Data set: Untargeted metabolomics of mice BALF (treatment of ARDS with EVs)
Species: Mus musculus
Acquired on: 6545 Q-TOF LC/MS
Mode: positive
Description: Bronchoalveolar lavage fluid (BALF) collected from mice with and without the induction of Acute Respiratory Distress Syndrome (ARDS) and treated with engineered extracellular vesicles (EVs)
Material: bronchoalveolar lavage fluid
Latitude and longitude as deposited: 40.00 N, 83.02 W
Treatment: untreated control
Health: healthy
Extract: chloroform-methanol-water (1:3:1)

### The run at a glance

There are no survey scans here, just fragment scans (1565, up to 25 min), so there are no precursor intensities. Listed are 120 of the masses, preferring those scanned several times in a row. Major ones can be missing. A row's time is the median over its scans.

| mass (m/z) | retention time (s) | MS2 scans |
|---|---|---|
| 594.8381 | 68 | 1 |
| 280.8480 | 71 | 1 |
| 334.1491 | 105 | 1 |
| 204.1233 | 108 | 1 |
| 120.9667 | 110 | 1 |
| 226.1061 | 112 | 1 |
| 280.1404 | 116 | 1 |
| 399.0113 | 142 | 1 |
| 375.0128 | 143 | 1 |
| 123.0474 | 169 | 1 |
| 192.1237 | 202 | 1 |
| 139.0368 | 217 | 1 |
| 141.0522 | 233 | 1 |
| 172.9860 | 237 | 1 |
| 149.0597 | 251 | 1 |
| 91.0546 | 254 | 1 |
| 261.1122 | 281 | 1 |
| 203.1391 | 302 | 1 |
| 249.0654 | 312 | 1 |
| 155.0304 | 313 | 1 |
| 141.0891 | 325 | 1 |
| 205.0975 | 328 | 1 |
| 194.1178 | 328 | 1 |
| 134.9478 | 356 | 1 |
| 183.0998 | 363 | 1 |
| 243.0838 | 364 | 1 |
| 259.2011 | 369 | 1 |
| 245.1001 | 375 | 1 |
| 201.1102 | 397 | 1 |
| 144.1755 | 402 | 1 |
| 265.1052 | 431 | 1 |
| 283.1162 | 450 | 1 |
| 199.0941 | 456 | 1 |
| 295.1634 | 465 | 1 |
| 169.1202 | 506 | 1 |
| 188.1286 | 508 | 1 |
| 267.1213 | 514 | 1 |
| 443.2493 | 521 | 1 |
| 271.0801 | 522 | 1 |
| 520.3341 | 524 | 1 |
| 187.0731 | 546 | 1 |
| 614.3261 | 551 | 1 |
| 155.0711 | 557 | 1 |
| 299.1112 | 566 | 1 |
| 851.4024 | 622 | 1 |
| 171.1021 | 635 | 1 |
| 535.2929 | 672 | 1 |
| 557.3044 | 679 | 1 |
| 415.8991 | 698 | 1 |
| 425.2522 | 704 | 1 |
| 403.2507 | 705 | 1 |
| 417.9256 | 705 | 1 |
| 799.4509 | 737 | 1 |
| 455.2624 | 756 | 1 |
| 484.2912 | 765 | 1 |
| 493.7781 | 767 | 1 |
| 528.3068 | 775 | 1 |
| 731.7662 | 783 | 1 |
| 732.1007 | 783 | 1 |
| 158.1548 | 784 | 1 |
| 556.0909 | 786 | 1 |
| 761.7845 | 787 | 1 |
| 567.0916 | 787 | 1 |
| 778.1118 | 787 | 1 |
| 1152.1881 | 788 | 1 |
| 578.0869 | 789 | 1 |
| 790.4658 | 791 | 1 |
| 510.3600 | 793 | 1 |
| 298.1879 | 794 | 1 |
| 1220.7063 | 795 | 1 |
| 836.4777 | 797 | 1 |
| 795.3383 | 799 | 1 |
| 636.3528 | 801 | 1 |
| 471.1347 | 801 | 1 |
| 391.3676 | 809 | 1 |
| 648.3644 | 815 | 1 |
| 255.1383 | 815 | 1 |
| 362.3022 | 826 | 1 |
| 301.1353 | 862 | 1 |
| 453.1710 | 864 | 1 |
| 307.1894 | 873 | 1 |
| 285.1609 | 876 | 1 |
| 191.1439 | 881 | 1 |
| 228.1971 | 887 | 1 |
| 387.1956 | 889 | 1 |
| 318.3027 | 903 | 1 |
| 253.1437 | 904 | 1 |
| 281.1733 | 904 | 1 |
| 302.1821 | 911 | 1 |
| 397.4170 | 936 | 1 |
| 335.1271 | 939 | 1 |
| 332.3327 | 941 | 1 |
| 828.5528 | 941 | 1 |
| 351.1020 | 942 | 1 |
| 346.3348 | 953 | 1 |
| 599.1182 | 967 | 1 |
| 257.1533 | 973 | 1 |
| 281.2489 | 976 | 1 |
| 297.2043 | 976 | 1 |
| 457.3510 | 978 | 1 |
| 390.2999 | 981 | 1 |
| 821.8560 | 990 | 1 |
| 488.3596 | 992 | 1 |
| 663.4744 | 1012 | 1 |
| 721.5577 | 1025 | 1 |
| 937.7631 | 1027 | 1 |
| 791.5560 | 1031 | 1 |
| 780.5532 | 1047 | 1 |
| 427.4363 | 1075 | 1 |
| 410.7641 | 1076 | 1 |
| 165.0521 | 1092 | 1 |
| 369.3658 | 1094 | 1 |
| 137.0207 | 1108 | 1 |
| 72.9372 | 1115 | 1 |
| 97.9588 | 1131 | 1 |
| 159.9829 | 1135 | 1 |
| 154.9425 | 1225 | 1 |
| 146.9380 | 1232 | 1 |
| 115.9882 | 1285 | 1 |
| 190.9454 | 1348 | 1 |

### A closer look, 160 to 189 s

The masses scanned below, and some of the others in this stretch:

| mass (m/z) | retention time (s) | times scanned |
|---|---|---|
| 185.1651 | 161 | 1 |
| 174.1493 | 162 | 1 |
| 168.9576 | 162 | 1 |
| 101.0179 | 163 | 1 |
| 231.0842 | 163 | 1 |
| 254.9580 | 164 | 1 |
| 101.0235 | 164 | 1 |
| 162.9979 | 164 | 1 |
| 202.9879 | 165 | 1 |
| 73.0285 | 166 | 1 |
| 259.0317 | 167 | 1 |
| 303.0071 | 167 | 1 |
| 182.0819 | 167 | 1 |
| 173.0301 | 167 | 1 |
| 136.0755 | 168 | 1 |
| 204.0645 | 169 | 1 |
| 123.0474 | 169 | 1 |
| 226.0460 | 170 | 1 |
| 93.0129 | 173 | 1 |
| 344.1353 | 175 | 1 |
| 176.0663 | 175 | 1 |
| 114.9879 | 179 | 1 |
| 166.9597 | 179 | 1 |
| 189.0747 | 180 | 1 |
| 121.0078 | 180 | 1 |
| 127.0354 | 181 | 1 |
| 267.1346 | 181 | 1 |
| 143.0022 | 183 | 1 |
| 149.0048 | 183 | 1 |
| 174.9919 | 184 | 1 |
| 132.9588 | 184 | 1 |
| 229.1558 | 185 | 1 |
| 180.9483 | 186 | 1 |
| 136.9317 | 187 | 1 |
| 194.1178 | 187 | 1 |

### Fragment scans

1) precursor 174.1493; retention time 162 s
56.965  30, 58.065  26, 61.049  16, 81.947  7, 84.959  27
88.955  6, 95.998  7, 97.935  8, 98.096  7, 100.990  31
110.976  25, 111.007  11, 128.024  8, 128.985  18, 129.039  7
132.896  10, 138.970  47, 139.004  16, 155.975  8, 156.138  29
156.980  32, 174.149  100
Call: Best ion formula, uncertain: C9H20NO2+. Some main peaks are unassigned, so the spectrum may be mixed.

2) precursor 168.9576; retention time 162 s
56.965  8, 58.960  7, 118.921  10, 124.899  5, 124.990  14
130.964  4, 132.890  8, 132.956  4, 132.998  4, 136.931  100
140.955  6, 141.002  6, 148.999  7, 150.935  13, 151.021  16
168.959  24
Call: Likely inorganic or metal-containing ion. Estimated probability 0.80.

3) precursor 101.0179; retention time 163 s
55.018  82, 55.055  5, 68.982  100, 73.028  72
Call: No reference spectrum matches. No confident formula.

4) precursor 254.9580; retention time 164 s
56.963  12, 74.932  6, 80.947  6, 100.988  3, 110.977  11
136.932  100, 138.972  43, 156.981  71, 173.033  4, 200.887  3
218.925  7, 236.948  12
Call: Likely inorganic or metal-containing ion. Estimated probability 0.80.

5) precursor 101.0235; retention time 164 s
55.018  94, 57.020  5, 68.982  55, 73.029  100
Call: Composition C4H5O3+; not identified further. Estimated probability 1.00.
Peaks:
  73.029: C3H5O2+ (loss of CO)
  55.018: C3H3O+ (loss of CH2O2)

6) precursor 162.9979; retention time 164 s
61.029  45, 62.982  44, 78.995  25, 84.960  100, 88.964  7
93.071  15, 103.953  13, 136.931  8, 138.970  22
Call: Likely inorganic or metal-containing ion. This scan alone may not settle the call. Estimated probability 0.75.

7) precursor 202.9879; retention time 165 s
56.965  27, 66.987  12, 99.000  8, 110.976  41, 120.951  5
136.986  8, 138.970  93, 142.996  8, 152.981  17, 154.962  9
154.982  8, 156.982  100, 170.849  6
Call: Likely inorganic or metal-containing ion. Estimated probability 0.80.

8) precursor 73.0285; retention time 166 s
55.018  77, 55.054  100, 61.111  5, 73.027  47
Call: Best ion formula, uncertain: C3H5O2+. May be an in-source fragment.

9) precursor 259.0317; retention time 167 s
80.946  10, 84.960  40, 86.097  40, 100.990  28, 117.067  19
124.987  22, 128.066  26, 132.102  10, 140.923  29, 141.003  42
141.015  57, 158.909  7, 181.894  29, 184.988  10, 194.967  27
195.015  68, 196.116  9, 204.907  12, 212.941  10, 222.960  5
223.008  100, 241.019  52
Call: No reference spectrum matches. No confident formula. Precursor loses H2O to 241.019, CH2O2 + H2O to 195.015.

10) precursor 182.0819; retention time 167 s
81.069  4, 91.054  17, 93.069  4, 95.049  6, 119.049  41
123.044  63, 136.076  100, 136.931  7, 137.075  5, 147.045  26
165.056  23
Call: [M+H]+, C9H11NO3, NC(Cc1ccc(O)cc1)C(=O)O, Tyrosine [level 2].
Peaks:
  165.056: C9H9O3+ (loss of NH3)
  147.045: C9H7O2+ (loss of H2O + NH3)
  136.076: C8H10NO+ (loss of CH2O2)
  123.044: C7H7O2+ (loss of C2H5NO)
  119.049: C8H7O+ (loss of CH5NO2)
  95.049: C6H7O+ (loss of C3H5NO2)
  91.054: C7H7+ (loss of C2H5NO3)

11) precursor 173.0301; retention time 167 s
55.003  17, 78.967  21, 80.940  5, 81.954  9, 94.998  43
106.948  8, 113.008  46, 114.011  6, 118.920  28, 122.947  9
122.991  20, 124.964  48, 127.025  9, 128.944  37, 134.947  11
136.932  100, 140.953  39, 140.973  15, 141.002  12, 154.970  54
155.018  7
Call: Likely inorganic or metal-containing ion. This scan alone may not settle the call. Estimated probability 0.78.

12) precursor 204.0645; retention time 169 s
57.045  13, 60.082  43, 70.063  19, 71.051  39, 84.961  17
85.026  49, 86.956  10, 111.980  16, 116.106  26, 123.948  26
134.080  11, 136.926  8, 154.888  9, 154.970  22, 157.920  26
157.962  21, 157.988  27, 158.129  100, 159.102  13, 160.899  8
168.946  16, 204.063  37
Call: Elutes with scan 10, and the two masses fit one molecule, C9H11NO3, as [M+H]+ there and [M+Na]+ here. That would make the ion C9H11NNaO3+.

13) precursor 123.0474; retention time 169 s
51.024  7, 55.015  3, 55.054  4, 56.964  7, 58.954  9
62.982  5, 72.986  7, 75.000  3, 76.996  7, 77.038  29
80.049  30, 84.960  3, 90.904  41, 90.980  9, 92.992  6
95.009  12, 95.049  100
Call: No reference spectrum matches. No confident formula.

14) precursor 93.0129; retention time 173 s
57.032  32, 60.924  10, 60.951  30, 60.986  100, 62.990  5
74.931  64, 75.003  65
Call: Likely inorganic or metal-containing ion. This scan alone may not settle the call. Estimated probability 0.72.

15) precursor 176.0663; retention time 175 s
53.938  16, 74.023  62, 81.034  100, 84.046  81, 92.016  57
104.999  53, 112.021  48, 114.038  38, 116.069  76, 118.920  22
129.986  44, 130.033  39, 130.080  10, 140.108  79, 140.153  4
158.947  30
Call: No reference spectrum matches. No confident formula.

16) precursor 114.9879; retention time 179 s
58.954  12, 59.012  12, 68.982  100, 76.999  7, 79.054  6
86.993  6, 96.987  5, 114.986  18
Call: Likely inorganic or metal-containing ion. Estimated probability 0.80.

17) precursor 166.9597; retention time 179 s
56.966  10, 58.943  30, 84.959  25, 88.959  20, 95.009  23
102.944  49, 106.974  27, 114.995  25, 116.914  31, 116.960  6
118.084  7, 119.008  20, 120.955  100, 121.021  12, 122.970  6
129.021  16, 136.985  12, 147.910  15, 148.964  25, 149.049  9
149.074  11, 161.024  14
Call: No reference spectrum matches. No confident formula. Precursor loses CH2O2 to 120.955, CH2O2 + H2O to 102.944.

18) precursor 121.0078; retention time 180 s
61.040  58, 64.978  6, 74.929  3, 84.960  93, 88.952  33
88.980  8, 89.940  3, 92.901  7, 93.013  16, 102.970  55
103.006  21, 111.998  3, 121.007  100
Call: Likely inorganic or metal-containing ion. Estimated probability 0.80.

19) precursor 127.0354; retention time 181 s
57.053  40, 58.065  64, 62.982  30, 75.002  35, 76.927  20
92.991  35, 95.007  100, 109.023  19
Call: Probably not a sample metabolite as such: magnesium adduct ion, MgC3H7N2O2+. This scan alone may not settle the call. Estimated probability 0.52.

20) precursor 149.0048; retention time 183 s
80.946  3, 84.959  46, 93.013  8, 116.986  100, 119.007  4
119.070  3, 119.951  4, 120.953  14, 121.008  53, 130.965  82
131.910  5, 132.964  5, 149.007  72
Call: Likely inorganic or metal-containing ion. Estimated probability 0.80.

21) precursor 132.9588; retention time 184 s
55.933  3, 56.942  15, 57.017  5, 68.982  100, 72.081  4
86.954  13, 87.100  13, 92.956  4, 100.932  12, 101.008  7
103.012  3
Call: Likely inorganic or metal-containing ion. Estimated probability 0.80.

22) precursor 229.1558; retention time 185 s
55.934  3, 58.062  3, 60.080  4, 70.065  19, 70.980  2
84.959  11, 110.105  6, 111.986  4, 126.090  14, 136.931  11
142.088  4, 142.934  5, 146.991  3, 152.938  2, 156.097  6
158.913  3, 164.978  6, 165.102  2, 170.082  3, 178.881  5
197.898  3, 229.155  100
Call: Best ion formula, uncertain: C11H21N2O3+.

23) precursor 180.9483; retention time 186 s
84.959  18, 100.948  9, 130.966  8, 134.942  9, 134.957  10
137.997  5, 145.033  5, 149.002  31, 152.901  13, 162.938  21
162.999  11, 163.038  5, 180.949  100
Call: Likely inorganic or metal-containing ion. Estimated probability 0.80.

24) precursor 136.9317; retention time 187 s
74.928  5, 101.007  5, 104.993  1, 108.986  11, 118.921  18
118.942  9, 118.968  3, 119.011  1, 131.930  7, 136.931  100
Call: Likely inorganic or metal-containing ion. This scan alone may not settle the call. Estimated probability 0.71.

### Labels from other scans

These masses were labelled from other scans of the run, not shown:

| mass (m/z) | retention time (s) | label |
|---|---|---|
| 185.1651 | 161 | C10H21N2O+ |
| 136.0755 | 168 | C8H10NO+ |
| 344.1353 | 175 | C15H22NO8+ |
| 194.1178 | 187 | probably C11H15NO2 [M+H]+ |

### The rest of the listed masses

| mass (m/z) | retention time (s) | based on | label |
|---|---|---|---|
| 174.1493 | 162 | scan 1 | tentatively C9H20NO2+ (the spectrum may be mixed) |
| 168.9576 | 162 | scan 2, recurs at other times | probably an inorganic or metal-containing ion (perhaps background, or a peak's tail) |
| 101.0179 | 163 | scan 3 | unassigned |
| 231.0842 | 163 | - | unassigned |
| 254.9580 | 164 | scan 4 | probably an inorganic or metal-containing ion |
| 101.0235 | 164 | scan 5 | C4H5O3+ |
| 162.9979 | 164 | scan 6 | probably an inorganic or metal-containing ion |
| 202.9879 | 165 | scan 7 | probably an inorganic or metal-containing ion |
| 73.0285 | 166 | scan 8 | tentatively C3H5O2+ |
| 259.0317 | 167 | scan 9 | unassigned |
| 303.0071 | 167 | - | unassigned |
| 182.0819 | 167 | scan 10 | putatively Tyrosine, C9H11NO3 [M+H]+ |
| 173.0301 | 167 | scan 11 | probably an inorganic or metal-containing ion |
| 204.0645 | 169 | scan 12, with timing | probably [M+Na]+ of the molecule that gives 182.0819 (putatively Tyrosine) |
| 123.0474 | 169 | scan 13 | unassigned |
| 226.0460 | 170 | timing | probably [M+2Na-H]+ of the molecule that gives 182.0819 (putatively Tyrosine) |
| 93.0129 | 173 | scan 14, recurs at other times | probably an inorganic or metal-containing ion (perhaps background, or a peak's tail) |
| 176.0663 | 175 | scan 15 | unassigned |
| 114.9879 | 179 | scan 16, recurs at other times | probably an inorganic or metal-containing ion (perhaps background, or a peak's tail) |
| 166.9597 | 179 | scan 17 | unassigned |
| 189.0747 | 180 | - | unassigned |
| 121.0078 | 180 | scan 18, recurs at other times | probably an inorganic or metal-containing ion (perhaps background, or a peak's tail) |
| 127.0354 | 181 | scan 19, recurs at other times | probably a magnesium adduct ion (perhaps background, or a peak's tail) |
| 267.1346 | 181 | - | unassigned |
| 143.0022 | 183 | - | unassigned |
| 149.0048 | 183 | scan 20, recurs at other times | probably an inorganic or metal-containing ion (perhaps background, or a peak's tail) |
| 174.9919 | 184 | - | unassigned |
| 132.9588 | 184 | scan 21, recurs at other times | probably an inorganic or metal-containing ion (perhaps background, or a peak's tail) |
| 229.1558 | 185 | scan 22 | tentatively C11H21N2O3+ |
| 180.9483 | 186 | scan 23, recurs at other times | probably an inorganic or metal-containing ion (perhaps background, or a peak's tail) |
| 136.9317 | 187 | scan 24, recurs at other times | probably an inorganic or metal-containing ion (perhaps background, or a peak's tail) |

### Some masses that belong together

- At 167 s, 3 masses probably come from one molecule, putatively Tyrosine (C9H11NO3): 182.0819 [M+H]+, 204.0645 [M+Na]+ and 226.0460 [M+2Na-H]+.